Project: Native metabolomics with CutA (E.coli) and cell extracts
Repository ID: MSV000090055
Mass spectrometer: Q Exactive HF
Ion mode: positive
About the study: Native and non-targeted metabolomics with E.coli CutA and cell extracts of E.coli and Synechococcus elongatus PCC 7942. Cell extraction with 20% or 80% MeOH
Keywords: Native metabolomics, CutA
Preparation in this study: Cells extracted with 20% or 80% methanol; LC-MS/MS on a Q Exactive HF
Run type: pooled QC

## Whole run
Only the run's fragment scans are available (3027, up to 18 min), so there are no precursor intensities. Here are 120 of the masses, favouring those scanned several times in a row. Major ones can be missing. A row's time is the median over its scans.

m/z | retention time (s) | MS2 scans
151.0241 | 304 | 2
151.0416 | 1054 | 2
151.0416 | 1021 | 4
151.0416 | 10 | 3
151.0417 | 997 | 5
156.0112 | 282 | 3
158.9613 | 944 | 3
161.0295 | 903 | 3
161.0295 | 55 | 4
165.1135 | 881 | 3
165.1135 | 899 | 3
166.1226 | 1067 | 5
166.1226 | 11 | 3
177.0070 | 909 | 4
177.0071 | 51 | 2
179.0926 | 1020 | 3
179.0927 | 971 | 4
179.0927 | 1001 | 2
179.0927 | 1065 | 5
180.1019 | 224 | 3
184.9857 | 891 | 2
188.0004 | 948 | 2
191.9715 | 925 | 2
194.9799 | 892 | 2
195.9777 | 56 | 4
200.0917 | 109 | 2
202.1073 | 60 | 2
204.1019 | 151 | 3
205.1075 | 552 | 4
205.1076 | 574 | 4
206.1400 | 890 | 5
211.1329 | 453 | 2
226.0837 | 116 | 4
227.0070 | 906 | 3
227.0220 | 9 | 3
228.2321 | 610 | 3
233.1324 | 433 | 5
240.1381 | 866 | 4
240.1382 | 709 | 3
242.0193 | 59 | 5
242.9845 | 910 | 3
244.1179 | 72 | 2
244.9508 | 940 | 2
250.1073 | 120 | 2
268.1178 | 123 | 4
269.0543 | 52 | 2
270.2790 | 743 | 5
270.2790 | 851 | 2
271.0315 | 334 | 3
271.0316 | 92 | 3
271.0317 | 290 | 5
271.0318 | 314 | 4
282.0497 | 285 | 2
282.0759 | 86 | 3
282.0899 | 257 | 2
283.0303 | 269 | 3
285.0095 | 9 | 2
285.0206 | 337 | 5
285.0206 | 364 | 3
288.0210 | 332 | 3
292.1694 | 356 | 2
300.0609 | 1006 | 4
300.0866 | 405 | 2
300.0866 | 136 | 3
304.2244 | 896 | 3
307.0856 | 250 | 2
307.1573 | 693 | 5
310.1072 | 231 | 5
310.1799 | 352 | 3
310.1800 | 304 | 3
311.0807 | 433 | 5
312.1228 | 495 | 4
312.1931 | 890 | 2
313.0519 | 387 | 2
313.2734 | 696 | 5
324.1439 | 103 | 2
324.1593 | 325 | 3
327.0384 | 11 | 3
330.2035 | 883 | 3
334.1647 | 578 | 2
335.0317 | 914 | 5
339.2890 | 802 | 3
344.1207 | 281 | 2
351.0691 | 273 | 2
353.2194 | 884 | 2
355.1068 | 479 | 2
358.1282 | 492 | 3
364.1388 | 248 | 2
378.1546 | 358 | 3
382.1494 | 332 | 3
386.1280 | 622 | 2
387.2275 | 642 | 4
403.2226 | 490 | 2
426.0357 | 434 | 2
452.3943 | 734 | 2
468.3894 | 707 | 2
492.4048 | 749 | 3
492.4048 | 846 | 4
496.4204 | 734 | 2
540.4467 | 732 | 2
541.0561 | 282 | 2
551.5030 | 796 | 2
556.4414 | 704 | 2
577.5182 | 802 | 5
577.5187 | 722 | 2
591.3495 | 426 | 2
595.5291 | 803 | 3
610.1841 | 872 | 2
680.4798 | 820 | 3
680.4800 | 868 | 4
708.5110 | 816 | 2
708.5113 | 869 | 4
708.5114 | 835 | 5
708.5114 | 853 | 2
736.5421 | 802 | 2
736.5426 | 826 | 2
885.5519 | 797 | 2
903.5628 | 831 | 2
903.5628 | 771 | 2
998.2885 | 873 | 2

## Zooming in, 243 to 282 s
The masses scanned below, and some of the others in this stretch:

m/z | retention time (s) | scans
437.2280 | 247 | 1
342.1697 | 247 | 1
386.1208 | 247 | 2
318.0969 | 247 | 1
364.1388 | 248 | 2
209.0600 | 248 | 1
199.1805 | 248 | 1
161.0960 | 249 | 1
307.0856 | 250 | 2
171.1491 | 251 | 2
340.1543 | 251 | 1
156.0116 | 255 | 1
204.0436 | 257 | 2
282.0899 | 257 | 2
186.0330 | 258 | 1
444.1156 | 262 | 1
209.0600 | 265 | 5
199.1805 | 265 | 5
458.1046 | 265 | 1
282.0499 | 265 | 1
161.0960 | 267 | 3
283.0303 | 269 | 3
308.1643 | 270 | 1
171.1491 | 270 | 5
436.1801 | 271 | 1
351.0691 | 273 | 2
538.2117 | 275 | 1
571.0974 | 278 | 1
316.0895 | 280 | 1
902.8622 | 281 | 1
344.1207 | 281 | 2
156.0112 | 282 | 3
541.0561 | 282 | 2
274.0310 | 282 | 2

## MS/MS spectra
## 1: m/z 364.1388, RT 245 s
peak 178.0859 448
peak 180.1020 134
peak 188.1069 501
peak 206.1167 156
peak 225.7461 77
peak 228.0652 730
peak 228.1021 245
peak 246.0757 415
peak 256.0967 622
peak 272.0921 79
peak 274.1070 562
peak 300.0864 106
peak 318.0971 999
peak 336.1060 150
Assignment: Fragments: 318.0971 C16H16NO6+, 274.1070 C15H16NO4+, 256.0967 C15H14NO3+, 228.0652 C13H10NO3+. C18H22NO7+; most likely C18H21NO7 as [M+H]+. No structure assigned. Estimated probability 0.93.

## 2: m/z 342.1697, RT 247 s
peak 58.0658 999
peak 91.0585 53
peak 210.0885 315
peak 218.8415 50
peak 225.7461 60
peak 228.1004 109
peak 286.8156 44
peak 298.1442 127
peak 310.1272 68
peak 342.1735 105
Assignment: Assigned ions: 298.1442 C18H20NO3+, 58.0658 C3H8N+. The ion is C20H24NO4+. Estimated probability 0.96.

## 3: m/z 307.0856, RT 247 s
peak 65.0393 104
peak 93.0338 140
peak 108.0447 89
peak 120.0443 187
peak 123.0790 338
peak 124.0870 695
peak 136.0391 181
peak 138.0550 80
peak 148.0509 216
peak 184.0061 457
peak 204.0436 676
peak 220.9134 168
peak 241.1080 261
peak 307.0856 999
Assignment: Assigned ions: 241.1080 C13H13N4O+, 204.0436 C6H10N3O3S+, 184.0061 C7H6NO3S+, 148.0509 C7H6N3O+, 124.0870 C6H10N3+, 120.0443 C7H6NO+. [M+H]+ of C13H14N4O3S, probably Cc1cc(C)nc(NS(=O)(=O)c2ccc(NC=O)cc2)n1. Estimated probability 0.73. Class: Benzene and substituted derivatives.
Ranked candidates for C13H14N4O3S [M+H]+: 73% Cc1cc(C)nc(NS(=O)(=O)c2ccc(NC=O)cc2)n1; 27% none of these

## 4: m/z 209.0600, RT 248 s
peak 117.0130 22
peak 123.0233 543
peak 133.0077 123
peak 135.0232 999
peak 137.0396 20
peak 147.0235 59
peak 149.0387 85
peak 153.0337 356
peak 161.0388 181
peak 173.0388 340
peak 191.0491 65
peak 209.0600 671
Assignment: Formula only (level 4): ion C14H9O2+; adduct uncertain.

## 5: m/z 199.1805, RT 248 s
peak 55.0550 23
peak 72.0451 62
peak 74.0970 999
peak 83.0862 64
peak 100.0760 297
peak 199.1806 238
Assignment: C11H23N2O+; most likely C11H22N2O as [M+H]+. No structure assigned. Estimated probability 0.96. Class: Organic carbonic acids and derivatives.
Ranked candidates for C11H22N2O [M+H]+: 20% 3-cyclohexyl-1,1-diethylurea, CCN(CC)C(=O)NC1CCCCC1; 80% none of these

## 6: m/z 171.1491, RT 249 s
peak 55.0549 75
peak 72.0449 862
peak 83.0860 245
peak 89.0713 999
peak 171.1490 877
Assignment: C9H19N2O+; most likely C9H18N2O as [M+H]+. No structure assigned. Estimated probability 0.91.
Ranked candidates for C9H18N2O [M+H]+: 28% 3-Cyclohexyl-1,1-dimethylurea, CN(C)C(=O)NC1CCCCC1; 72% none of these

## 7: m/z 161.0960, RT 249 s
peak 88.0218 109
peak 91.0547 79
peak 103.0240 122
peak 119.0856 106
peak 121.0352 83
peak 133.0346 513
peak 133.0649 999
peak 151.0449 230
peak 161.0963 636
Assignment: The ion is C11H13O+. Estimated probability 0.99.
Ranked candidates: 32% Ethyl 3-phenylpropionate, CCOC(=O)CCc1ccccc1 as [M+H-H2O]+; 4% 3-(4-ethylphenyl)propanoic Acid, CCc1ccc(CCC(=O)O)cc1 as [M+H-H2O]+; 4% 1-(4-ethylphenyl)prop-2-en-1-one, C=CC(=O)c1ccc(CC)cc1 as [M+H]+; 60% none of these

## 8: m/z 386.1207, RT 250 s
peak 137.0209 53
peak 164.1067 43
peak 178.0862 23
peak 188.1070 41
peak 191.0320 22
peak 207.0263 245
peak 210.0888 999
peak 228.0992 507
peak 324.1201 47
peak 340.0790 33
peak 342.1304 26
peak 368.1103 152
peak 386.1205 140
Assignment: Appears at about the same time as scan 1, and together they fit one molecule, C18H21NO7, as [M+H]+ there and [M+Na]+ here. That would make the ion C18H21NNaO7+.

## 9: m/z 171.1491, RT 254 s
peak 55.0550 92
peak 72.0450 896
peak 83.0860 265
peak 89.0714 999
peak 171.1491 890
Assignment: Fragments: 89.0714 C3H9N2O+, 83.0860 C6H11+, 72.0450 C3H6NO+, 55.0550 C4H7+. C9H19N2O+; most likely C9H18N2O as [M+H]+. No structure assigned. Estimated probability 0.90.
Ranked candidates for C9H18N2O [M+H]+: 28% 3-Cyclohexyl-1,1-dimethylurea, CN(C)C(=O)NC1CCCCC1; 72% none of these

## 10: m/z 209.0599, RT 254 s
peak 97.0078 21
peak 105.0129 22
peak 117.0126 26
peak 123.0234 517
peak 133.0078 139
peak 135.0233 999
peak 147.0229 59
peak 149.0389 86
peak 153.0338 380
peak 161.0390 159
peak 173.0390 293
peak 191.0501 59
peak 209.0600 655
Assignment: Formula only (level 4): ion C14H9O2+; adduct uncertain.

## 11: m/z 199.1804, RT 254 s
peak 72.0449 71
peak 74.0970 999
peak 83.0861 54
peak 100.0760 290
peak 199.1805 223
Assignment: C11H23N2O+; most likely C11H22N2O as [M+H]+. No structure assigned. Estimated probability 0.96. Class: Organic carbonic acids and derivatives.
Ranked candidates for C11H22N2O [M+H]+: 20% 3-cyclohexyl-1,1-diethylurea, CCN(CC)C(=O)NC1CCCCC1; 80% none of these

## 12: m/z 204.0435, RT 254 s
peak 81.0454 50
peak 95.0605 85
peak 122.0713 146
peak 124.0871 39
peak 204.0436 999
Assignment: Fragments: 122.0713 C6H8N3+, 95.0605 C5H7N2+, 81.0454 C4H5N2+. C6H10N3O3S+; most likely C6H9N3O3S as [M+H]+. No structure assigned. Estimated probability 0.91.

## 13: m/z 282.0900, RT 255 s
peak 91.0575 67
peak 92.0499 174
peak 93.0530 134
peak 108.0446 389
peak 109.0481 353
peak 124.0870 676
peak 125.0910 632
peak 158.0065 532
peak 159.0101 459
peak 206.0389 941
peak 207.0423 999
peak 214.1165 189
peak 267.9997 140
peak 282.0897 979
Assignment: Low-mass fragments fit 124.0870 C6H10N3+, 108.0446 C6H6NO+, 92.0499 C6H6N+.

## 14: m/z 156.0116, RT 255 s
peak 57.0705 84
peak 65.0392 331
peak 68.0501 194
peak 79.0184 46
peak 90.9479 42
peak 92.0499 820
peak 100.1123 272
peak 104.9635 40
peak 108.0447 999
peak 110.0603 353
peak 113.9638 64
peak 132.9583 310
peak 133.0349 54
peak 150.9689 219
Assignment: Low-mass fragments fit 108.0447 C6H6NO+, 92.0499 C6H6N+.

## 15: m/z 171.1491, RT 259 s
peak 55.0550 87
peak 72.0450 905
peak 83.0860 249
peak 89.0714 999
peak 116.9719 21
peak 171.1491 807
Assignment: Peaks explained: 89.0714 C3H9N2O+, 83.0860 C6H11+, 72.0450 C3H6NO+, 55.0550 C4H7+. C9H19N2O+; most likely C9H18N2O as [M+H]+. No structure assigned. Estimated probability 0.91.
Ranked candidates for C9H18N2O [M+H]+: 28% 3-Cyclohexyl-1,1-dimethylurea, CN(C)C(=O)NC1CCCCC1; 72% none of these

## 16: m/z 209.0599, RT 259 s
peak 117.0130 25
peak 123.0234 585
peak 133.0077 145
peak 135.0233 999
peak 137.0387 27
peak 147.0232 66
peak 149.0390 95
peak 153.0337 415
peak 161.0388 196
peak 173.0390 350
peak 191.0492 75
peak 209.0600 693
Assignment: Precursor ion composition C14H9O2+; no structure assigned.

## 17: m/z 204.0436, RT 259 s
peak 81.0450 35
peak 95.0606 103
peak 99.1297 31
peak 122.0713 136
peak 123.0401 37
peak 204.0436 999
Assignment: Assigned ions: 122.0713 C6H8N3+, 95.0606 C5H7N2+. Ion formula probably C6H10N3O3S+. Estimated probability 0.89.
Ranked candidates for C6H9N3O3S [M+H]+: 26% 3-amino-5,6-dimethylpyrazine-2-sulfonic acid, Cc1nc(N)c(S(=O)(=O)O)nc1C; 5% Cn1nc2c(c1S(=O)(=O)O)CNC2; 69% none of these

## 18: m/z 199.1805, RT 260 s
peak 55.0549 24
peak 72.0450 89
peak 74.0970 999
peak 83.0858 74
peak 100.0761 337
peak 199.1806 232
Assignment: C11H23N2O+; most likely C11H22N2O as [M+H]+. No structure assigned. Estimated probability 0.96. Class: Organic carbonic acids and derivatives.
Ranked candidates for C11H22N2O [M+H]+: 20% 3-cyclohexyl-1,1-diethylurea, CCN(CC)C(=O)NC1CCCCC1; 80% none of these

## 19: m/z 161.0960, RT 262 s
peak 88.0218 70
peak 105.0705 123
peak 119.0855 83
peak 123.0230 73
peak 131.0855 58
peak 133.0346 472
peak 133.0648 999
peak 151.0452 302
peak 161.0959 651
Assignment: Assigned product ions: 133.0648 C9H9O+, 131.0855 C10H11+, 119.0855 C9H11+, 105.0705 C8H9+. The ion is C11H13O+. Estimated probability 0.99.
Ranked candidates: 32% Ethyl 3-phenylpropionate, CCOC(=O)CCc1ccccc1 as [M+H-H2O]+; 4% 3-(4-ethylphenyl)propanoic Acid, CCc1ccc(CCC(=O)O)cc1 as [M+H-H2O]+; 4% 1-(4-ethylphenyl)prop-2-en-1-one, C=CC(=O)c1ccc(CC)cc1 as [M+H]+; 60% none of these

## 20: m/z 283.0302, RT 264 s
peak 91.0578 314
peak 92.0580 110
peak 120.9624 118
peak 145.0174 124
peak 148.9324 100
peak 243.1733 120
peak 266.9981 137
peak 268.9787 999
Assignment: Likely inorganic or metal-containing ion. Estimated probability 0.80.

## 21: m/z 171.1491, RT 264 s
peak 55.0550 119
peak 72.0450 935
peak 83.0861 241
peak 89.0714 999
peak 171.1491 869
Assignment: C9H19N2O+; most likely C9H18N2O as [M+H]+. No structure assigned. Estimated probability 0.90.
Ranked candidates for C9H18N2O [M+H]+: 28% 3-Cyclohexyl-1,1-dimethylurea, CN(C)C(=O)NC1CCCCC1; 72% none of these

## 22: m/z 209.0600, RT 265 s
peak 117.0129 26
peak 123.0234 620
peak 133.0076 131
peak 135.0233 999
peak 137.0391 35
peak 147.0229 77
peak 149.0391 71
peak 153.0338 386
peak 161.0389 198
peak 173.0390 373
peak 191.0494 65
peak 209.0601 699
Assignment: Precursor ion composition C14H9O2+; no structure assigned.

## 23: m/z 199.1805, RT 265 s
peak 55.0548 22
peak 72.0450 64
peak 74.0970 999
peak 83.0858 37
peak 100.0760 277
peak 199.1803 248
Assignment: Assigned ions: 100.0760 C5H10NO+, 74.0970 C4H12N+, 72.0450 C3H6NO+. C11H23N2O+; most likely C11H22N2O as [M+H]+. No structure assigned. Estimated probability 0.96. Class: Organic carbonic acids and derivatives.
Ranked candidates for C11H22N2O [M+H]+: 20% 3-cyclohexyl-1,1-diethylurea, CCN(CC)C(=O)NC1CCCCC1; 80% none of these

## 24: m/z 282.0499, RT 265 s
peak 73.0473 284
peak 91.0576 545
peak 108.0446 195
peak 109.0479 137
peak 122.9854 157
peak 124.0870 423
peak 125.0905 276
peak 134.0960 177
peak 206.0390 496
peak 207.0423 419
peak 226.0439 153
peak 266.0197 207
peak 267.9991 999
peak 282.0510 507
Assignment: Low-mass fragments fit 124.0870 C6H10N3+, 108.0446 C6H6NO+.

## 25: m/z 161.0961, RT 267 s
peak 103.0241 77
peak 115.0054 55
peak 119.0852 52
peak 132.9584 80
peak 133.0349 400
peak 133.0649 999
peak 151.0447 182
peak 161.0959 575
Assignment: Fragments: 133.0649 C9H9O+, 119.0852 C9H11+. The ion is C11H13O+. Estimated probability 0.99.
Ranked candidates: 32% Ethyl 3-phenylpropionate, CCOC(=O)CCc1ccccc1 as [M+H-H2O]+; 4% 3-(4-ethylphenyl)propanoic Acid, CCc1ccc(CCC(=O)O)cc1 as [M+H-H2O]+; 4% 1-(4-ethylphenyl)prop-2-en-1-one, C=CC(=O)c1ccc(CC)cc1 as [M+H]+; 60% none of these

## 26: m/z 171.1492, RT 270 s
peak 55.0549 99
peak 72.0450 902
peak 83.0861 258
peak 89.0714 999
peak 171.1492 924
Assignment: Fragment formulas: 89.0714 C3H9N2O+, 83.0861 C6H11+, 72.0450 C3H6NO+. C9H19N2O+; most likely C9H18N2O as [M+H]+. No structure assigned. Estimated probability 0.91.
Ranked candidates for C9H18N2O [M+H]+: 28% 3-Cyclohexyl-1,1-dimethylurea, CN(C)C(=O)NC1CCCCC1; 72% none of these

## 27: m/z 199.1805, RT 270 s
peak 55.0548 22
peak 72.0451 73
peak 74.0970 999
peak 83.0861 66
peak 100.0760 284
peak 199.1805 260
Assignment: Peaks explained: 100.0760 C5H10NO+, 74.0970 C4H12N+, 72.0451 C3H6NO+. C11H23N2O+; most likely C11H22N2O as [M+H]+. No structure assigned. Estimated probability 0.96. Class: Organic carbonic acids and derivatives.
Ranked candidates for C11H22N2O [M+H]+: 20% 3-cyclohexyl-1,1-diethylurea, CCN(CC)C(=O)NC1CCCCC1; 80% none of these

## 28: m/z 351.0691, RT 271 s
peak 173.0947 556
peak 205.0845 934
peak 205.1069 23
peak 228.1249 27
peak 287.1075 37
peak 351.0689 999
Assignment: Unassigned.

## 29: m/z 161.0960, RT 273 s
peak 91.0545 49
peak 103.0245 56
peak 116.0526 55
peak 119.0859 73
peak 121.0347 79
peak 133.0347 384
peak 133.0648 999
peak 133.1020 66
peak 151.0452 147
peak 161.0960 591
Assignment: Peaks explained: 133.1020 C10H13+, 133.0648 C9H9O+, 119.0859 C9H11+. The ion is C11H13O+. Estimated probability 0.99.
Ranked candidates: 32% Ethyl 3-phenylpropionate, CCOC(=O)CCc1ccccc1 as [M+H-H2O]+; 4% 3-(4-ethylphenyl)propanoic Acid, CCc1ccc(CCC(=O)O)cc1 as [M+H-H2O]+; 4% 1-(4-ethylphenyl)prop-2-en-1-one, C=CC(=O)c1ccc(CC)cc1 as [M+H]+; 60% none of these

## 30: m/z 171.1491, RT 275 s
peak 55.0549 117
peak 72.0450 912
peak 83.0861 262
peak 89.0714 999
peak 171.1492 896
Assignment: Assigned product ions: 89.0714 C3H9N2O+, 83.0861 C6H11+, 72.0450 C3H6NO+, 55.0549 C4H7+. C9H19N2O+; most likely C9H18N2O as [M+H]+. No structure assigned. Estimated probability 0.91.
Ranked candidates for C9H18N2O [M+H]+: 28% 3-Cyclohexyl-1,1-dimethylurea, CN(C)C(=O)NC1CCCCC1; 72% none of these

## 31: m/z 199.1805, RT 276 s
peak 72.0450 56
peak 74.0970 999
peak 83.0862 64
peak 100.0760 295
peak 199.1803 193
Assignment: Fragment formulas: 100.0760 C5H10NO+, 83.0862 C6H11+, 74.0970 C4H12N+, 72.0450 C3H6NO+. C11H23N2O+; most likely C11H22N2O as [M+H]+. No structure assigned. Estimated probability 0.96. Class: Organic carbonic acids and derivatives.
Ranked candidates for C11H22N2O [M+H]+: 20% 3-cyclohexyl-1,1-diethylurea, CCN(CC)C(=O)NC1CCCCC1; 80% none of these

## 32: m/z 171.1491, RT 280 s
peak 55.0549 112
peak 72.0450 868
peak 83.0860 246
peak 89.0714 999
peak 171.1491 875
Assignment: Peaks explained: 89.0714 C3H9N2O+, 83.0860 C6H11+, 72.0450 C3H6NO+, 55.0549 C4H7+. C9H19N2O+; most likely C9H18N2O as [M+H]+. No structure assigned. Estimated probability 0.91.
Ranked candidates for C9H18N2O [M+H]+: 28% 3-Cyclohexyl-1,1-dimethylurea, CN(C)C(=O)NC1CCCCC1; 72% none of these

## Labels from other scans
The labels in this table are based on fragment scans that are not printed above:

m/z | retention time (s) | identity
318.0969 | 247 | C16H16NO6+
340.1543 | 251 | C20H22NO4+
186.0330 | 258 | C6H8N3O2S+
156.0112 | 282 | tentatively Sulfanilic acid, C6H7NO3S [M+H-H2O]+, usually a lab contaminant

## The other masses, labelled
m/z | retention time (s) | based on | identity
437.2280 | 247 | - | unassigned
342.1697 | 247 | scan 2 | C20H24NO4+
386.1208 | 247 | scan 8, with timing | probably [M+Na]+ of the molecule that gives 364.1388 (C18H21NO7)
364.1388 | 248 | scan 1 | probably C18H21NO7 [M+H]+
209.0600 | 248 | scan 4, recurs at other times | C14H9O2+ (perhaps background, or a peak's tail)
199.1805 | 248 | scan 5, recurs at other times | probably C11H22N2O [M+H]+ (perhaps background, or a peak's tail)
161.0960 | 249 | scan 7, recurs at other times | C11H13O+ (perhaps background, or a peak's tail)
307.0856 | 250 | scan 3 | likely Cc1cc(C)nc(NS(=O)(=O)c2ccc(NC=O)cc2)n1, C13H14N4O3S [M+H]+
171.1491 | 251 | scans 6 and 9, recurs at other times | probably C9H18N2O [M+H]+ (perhaps background, or a peak's tail)
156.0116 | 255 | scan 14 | unassigned
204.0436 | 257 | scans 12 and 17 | probably C6H9N3O3S [M+H]+
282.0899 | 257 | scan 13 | unassigned
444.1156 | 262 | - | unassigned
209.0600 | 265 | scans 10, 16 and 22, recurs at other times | C14H9O2+ (perhaps background, or a peak's tail)
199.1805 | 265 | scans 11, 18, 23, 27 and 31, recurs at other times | probably C11H22N2O [M+H]+ (perhaps background, or a peak's tail)
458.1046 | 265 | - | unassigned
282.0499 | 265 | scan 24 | unassigned
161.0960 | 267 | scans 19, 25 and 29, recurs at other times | C11H13O+ (perhaps background, or a peak's tail)
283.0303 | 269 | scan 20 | probably an inorganic or metal-containing ion
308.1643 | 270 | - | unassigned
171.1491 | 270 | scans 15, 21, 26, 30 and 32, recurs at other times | probably C9H18N2O [M+H]+ (perhaps background, or a peak's tail)
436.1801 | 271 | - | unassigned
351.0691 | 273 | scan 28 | unassigned
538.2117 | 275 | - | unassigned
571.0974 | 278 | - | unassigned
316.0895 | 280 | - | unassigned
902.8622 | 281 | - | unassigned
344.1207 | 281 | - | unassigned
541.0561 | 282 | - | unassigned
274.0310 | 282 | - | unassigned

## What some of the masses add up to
- At 248 s, 2 masses probably come from one molecule, C18H21NO7: 364.1388 [M+H]+ and 386.1208 [M+Na]+.